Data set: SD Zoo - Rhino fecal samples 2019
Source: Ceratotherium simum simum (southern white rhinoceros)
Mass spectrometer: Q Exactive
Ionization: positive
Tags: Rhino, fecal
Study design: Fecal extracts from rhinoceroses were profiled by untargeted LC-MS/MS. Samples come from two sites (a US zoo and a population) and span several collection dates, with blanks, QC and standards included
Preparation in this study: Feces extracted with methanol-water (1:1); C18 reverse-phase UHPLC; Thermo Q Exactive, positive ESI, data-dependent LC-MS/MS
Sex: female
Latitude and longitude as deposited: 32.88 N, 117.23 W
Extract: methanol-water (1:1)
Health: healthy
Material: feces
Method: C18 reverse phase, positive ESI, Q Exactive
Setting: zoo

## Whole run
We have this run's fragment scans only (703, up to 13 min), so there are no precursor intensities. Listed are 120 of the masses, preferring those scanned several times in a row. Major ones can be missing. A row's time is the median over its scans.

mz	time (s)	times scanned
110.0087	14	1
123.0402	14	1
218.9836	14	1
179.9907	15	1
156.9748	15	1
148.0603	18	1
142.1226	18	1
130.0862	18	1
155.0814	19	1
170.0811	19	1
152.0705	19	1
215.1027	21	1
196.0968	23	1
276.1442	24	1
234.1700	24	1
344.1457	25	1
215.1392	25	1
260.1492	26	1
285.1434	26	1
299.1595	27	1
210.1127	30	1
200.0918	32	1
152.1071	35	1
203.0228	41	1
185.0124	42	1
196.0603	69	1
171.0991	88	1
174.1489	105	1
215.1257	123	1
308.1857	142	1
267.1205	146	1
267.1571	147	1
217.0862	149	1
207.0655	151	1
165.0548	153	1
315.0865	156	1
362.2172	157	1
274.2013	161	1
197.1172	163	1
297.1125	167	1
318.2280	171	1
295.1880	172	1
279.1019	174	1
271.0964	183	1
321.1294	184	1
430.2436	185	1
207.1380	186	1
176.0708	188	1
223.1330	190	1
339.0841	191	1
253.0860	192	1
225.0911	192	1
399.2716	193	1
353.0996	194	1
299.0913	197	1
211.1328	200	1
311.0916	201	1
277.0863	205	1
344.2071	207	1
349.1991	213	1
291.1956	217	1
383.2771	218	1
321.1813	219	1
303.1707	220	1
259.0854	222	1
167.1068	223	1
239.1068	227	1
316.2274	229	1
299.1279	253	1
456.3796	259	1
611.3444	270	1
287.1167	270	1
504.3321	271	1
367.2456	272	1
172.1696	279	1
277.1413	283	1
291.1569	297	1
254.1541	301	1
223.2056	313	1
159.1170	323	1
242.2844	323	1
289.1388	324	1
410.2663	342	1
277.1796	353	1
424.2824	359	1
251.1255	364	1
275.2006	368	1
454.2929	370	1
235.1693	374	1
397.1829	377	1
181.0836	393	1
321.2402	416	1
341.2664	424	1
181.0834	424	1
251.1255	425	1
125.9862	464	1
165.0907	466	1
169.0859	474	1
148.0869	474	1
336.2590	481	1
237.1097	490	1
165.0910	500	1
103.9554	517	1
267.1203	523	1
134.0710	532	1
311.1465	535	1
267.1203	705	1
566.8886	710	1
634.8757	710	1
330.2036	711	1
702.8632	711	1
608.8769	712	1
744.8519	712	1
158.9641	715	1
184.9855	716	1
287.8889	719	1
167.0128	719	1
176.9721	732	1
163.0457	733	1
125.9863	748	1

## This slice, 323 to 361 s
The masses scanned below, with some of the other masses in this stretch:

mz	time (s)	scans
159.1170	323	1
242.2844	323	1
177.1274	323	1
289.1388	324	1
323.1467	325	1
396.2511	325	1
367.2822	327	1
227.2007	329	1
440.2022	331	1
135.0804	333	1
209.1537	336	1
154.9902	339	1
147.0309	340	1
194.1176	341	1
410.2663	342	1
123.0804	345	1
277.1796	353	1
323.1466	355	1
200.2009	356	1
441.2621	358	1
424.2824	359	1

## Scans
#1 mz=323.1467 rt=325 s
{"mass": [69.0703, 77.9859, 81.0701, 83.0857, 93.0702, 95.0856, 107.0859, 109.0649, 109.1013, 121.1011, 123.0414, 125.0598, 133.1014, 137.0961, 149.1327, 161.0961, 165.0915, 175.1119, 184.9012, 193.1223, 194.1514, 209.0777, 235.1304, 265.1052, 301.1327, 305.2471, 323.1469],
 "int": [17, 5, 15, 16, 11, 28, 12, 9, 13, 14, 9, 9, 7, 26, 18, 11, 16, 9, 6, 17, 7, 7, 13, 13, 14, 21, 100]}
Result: Tentative composition C15H24NaO6+.
Annotated peaks: m/z 323.1469 C15H24NaO6+ (precursor); m/z 265.1052 C12H18NaO5+ (loss of C3H6O); m/z 235.1304 C12H20NaO3+ (loss of C3H4O3); m/z 209.0777 C9H14NaO4+; m/z 193.1223 C12H17O2+; m/z 175.1119 C12H15O+; m/z 165.0915 C10H13O2+; m/z 161.0961 C11H13O+; m/z 149.1327 C11H17+; m/z 137.0961 C9H13O+; m/z 133.1014 C10H13+; m/z 125.0598 C7H9O2+; m/z 123.0414 C5H8NaO2+; m/z 121.1011 C9H13+; m/z 109.1013 C8H13+; m/z 109.0649 C7H9O+; m/z 107.0859 C8H11+; m/z 95.0856 C7H11+; m/z 93.0702 C7H9+; m/z 83.0857 C6H11+; m/z 81.0701 C6H9+; m/z 69.0703 C5H9+

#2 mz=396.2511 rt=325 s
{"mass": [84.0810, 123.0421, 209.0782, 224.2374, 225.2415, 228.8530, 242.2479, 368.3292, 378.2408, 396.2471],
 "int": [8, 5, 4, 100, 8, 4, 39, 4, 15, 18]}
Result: C18H39NO6P+; most likely C18H38NO6P as [M+H]+. No structure assigned.
Annotated peaks: m/z 396.2471 C18H39NO6P+ (precursor); m/z 378.2408 C18H37NO5P+ (loss of H2O); m/z 242.2479 C15H32NO+; m/z 224.2374 C15H30N+; m/z 84.0810 C5H10N+

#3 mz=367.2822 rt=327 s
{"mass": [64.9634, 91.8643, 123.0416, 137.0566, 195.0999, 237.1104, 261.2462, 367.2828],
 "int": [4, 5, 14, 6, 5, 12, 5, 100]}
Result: Tentative composition C20H40NaO4+. A better scan would help confirm this.

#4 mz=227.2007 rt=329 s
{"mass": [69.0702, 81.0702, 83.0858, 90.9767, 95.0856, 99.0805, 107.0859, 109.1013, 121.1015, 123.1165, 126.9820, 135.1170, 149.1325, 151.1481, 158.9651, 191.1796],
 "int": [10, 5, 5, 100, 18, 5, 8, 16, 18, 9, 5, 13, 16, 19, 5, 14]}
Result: C14H27O2+; most likely C14H26O2 as [M+H]+. No structure assigned. Some main peaks are unassigned, so the spectrum may be mixed.

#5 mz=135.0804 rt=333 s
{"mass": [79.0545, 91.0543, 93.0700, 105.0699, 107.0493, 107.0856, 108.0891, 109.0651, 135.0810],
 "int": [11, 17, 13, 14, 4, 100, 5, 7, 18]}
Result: Composition C9H11O+; not identified further.
Annotated peaks: m/z 135.0810 C9H11O+ (precursor); m/z 109.0651 C7H9O+ (loss of C2H2); m/z 107.0856 C8H11+ (loss of CO); m/z 107.0493 C7H7O+ (loss of C2H4); m/z 105.0699 C8H9+ (loss of CH2O); m/z 93.0700 C7H9+ (loss of C2H2O); m/z 91.0543 C7H7+ (loss of C2H4O); m/z 79.0545 C6H7+ (loss of C3H4O)

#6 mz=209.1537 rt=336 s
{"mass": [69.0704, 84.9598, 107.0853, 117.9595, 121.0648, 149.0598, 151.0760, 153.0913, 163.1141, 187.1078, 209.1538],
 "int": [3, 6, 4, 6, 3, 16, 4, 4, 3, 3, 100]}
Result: Tentative composition C13H21O2+. A better scan would help confirm this.

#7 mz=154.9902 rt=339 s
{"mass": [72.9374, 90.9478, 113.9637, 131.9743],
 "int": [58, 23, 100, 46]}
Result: Likely inorganic or metal-containing ion.

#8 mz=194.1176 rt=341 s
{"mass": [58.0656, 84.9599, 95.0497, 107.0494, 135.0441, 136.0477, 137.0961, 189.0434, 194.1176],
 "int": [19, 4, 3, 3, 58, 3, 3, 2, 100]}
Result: [M]+ of C11H16NO2; best candidate, uncertain: (4-carboxyphenyl)methyl-trimethylazanium, C[N+](C)(C)Cc1ccc(C(=O)O)cc1.
Annotated peaks: m/z 194.1176 C11H16NO2+ (precursor); m/z 137.0961 C9H13O+ (loss of C2H3NO); m/z 135.0441 C8H7O2+ (loss of C3H9N); m/z 107.0494 C7H7O+ (loss of C4H9NO); m/z 95.0497 C6H7O+ (loss of C5H9NO); m/z 58.0656 C3H8N+
Structure candidates for C11H16NO2 [M]+, most likely first: 0.56 (4-carboxyphenyl)methyl-trimethylazanium, C[N+](C)(C)Cc1ccc(C(=O)O)cc1; 0.06 (3-carboxyphenyl)methyl-trimethylazanium, C[N+](C)(C)Cc1cccc(C(=O)O)c1; 0.38 other

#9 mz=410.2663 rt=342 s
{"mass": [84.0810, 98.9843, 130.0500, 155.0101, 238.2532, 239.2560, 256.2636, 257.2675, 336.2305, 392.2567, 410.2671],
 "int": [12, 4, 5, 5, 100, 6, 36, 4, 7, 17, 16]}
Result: Lipid LPE O-14:1 (C19H40NO6P, [M+H]+); chains and positions are not fixed.
Annotated peaks: m/z 410.2671 C19H41NO6P+ (precursor); m/z 392.2567 C19H39NO5P+ (loss of H2O); m/z 336.2305 C16H35NO4P+ (loss of C3H6O2); m/z 256.2636 C16H34NO+; m/z 238.2532 C16H32N+; m/z 155.0101 C3H8O5P+; m/z 130.0500 C5H8NO3+; m/z 98.9843 H4O4P+; m/z 84.0810 C5H10N+

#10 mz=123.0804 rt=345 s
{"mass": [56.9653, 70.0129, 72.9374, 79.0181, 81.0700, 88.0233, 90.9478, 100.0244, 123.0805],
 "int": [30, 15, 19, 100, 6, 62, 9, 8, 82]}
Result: C8H11O+; most likely C8H10O as [M+H]+. No structure assigned.

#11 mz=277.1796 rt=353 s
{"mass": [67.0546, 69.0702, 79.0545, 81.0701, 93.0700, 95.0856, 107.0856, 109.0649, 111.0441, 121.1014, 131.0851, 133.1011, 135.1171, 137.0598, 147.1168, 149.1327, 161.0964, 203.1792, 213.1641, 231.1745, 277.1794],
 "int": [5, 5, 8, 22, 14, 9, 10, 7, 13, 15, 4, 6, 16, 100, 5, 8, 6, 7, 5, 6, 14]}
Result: Composition C17H25O3+; not identified further.
Annotated peaks: m/z 277.1794 C17H25O3+ (precursor); m/z 231.1745 C16H23O+ (loss of CH2O2); m/z 213.1641 C16H21+ (loss of CH2O2 + H2O); m/z 203.1792 C15H23+ (loss of C2H2O3); m/z 161.0964 C11H13O+; m/z 149.1327 C11H17+; m/z 147.1168 C11H15+; m/z 137.0598 C8H9O2+; m/z 135.1171 C10H15+; m/z 133.1011 C10H13+; m/z 131.0851 C10H11+; m/z 121.1014 C9H13+; m/z 111.0441 C6H7O2+; m/z 109.0649 C7H9O+; m/z 107.0856 C8H11+; m/z 95.0856 C7H11+; m/z 93.0700 C7H9+; m/z 81.0701 C6H9+; m/z 79.0545 C6H7+; m/z 69.0702 C5H9+; m/z 67.0546 C5H7+

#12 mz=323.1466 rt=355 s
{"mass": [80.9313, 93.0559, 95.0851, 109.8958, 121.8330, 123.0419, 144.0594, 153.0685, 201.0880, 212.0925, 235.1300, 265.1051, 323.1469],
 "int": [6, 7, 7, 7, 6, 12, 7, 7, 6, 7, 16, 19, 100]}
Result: Tentative composition C15H24NaO6+.
Annotated peaks: m/z 323.1469 C15H24NaO6+ (precursor); m/z 265.1051 C12H18NaO5+ (loss of C3H6O); m/z 235.1300 C12H20NaO3+ (loss of C3H4O3); m/z 201.0880 C11H14NaO2+; m/z 123.0419 C5H8NaO2+; m/z 95.0851 C7H11+

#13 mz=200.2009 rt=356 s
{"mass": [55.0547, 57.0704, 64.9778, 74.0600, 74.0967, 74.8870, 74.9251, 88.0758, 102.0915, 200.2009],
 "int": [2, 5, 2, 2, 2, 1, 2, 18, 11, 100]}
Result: C12H26NO+; most likely C12H25NO as [M+H]+. No structure assigned.
Annotated peaks: m/z 200.2009 C12H26NO+ (precursor); m/z 102.0915 C5H12NO+ (loss of C7H14); m/z 88.0758 C4H10NO+; m/z 74.0967 C4H12N+; m/z 74.0600 C3H8NO+; m/z 57.0704 C4H9+; m/z 55.0547 C4H7+
Structure candidates for C12H25NO [M+H]+, most likely first: 0.27 Dodecanamide, CCCCCCCCCCCC(N)=O; 0.06 4-octylmorpholine, CCCCCCCCN1CCOCC1; 0.67 other

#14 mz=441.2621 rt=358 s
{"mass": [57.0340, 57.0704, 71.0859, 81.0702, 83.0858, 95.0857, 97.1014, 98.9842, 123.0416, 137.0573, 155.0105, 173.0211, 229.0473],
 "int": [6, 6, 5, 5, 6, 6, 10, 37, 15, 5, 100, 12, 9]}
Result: A weak lead: LPG O-14:1, C20H41O8P, [M+H]+.
Annotated peaks: m/z 229.0473 C6H14O7P+; m/z 173.0211 C3H10O6P+; m/z 155.0105 C3H8O5P+; m/z 98.9842 H4O4P+; m/z 97.1014 C7H13+; m/z 95.0857 C7H11+; m/z 83.0858 C6H11+; m/z 81.0702 C6H9+; m/z 71.0859 C5H11+; m/z 57.0704 C4H9+; m/z 57.0340 C3H5O+

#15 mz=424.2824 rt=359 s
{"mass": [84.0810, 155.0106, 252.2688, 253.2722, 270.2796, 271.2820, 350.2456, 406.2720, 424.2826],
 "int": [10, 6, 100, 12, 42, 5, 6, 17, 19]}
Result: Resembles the [M+H]+ spectrum of LPE O-16:1 (m/z 438.2979); the precursor differs by -CH2. (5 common, 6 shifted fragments) Ion C20H43NO6P+, neutral C20H42NO6P. Probably one CH2 fewer (demethylated form or lower homolog); the site is not known. Treat the relationship as a lead only.
Annotated peaks: m/z 424.2826 C20H43NO6P+ (precursor); m/z 406.2720 C20H41NO5P+ (loss of H2O); m/z 350.2456 C17H37NO4P+ (loss of C3H6O2); m/z 270.2796 C17H36NO+; m/z 252.2688 C17H34N+; m/z 155.0106 C3H8O5P+; m/z 84.0810 C5H10N+

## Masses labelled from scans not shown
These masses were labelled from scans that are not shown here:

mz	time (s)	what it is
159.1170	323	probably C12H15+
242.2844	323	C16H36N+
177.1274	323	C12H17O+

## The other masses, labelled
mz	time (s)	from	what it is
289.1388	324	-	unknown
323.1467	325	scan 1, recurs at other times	tentatively C15H24NaO6+ (perhaps background, or a peak's tail)
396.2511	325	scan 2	probably C18H38NO6P [M+H]+
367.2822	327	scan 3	tentatively C20H40NaO4+
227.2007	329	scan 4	probably C14H26O2 [M+H]+ (the spectrum may be mixed)
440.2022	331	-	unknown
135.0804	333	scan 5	C9H11O+
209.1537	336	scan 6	tentatively C13H21O2+
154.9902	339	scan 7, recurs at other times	probably an inorganic or metal-containing ion (perhaps background, or a peak's tail)
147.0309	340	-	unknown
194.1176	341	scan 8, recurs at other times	tentatively (4-carboxyphenyl)methyl-trimethylazanium, C11H16NO2 [M]+, usually a lab contaminant (perhaps background, or a peak's tail)
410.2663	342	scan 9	LPE O-14:1, C19H40NO6P [M+H]+
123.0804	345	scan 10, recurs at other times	probably C8H10O [M+H]+ (perhaps background, or a peak's tail)
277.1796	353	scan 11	C17H25O3+
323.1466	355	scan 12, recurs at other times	tentatively C15H24NaO6+ (perhaps background, or a peak's tail)
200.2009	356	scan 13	probably C12H25NO [M+H]+
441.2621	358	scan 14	tentatively LPG O-14:1, C20H41O8P [M+H]+
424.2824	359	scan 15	probably C20H42NO6P [M+H]+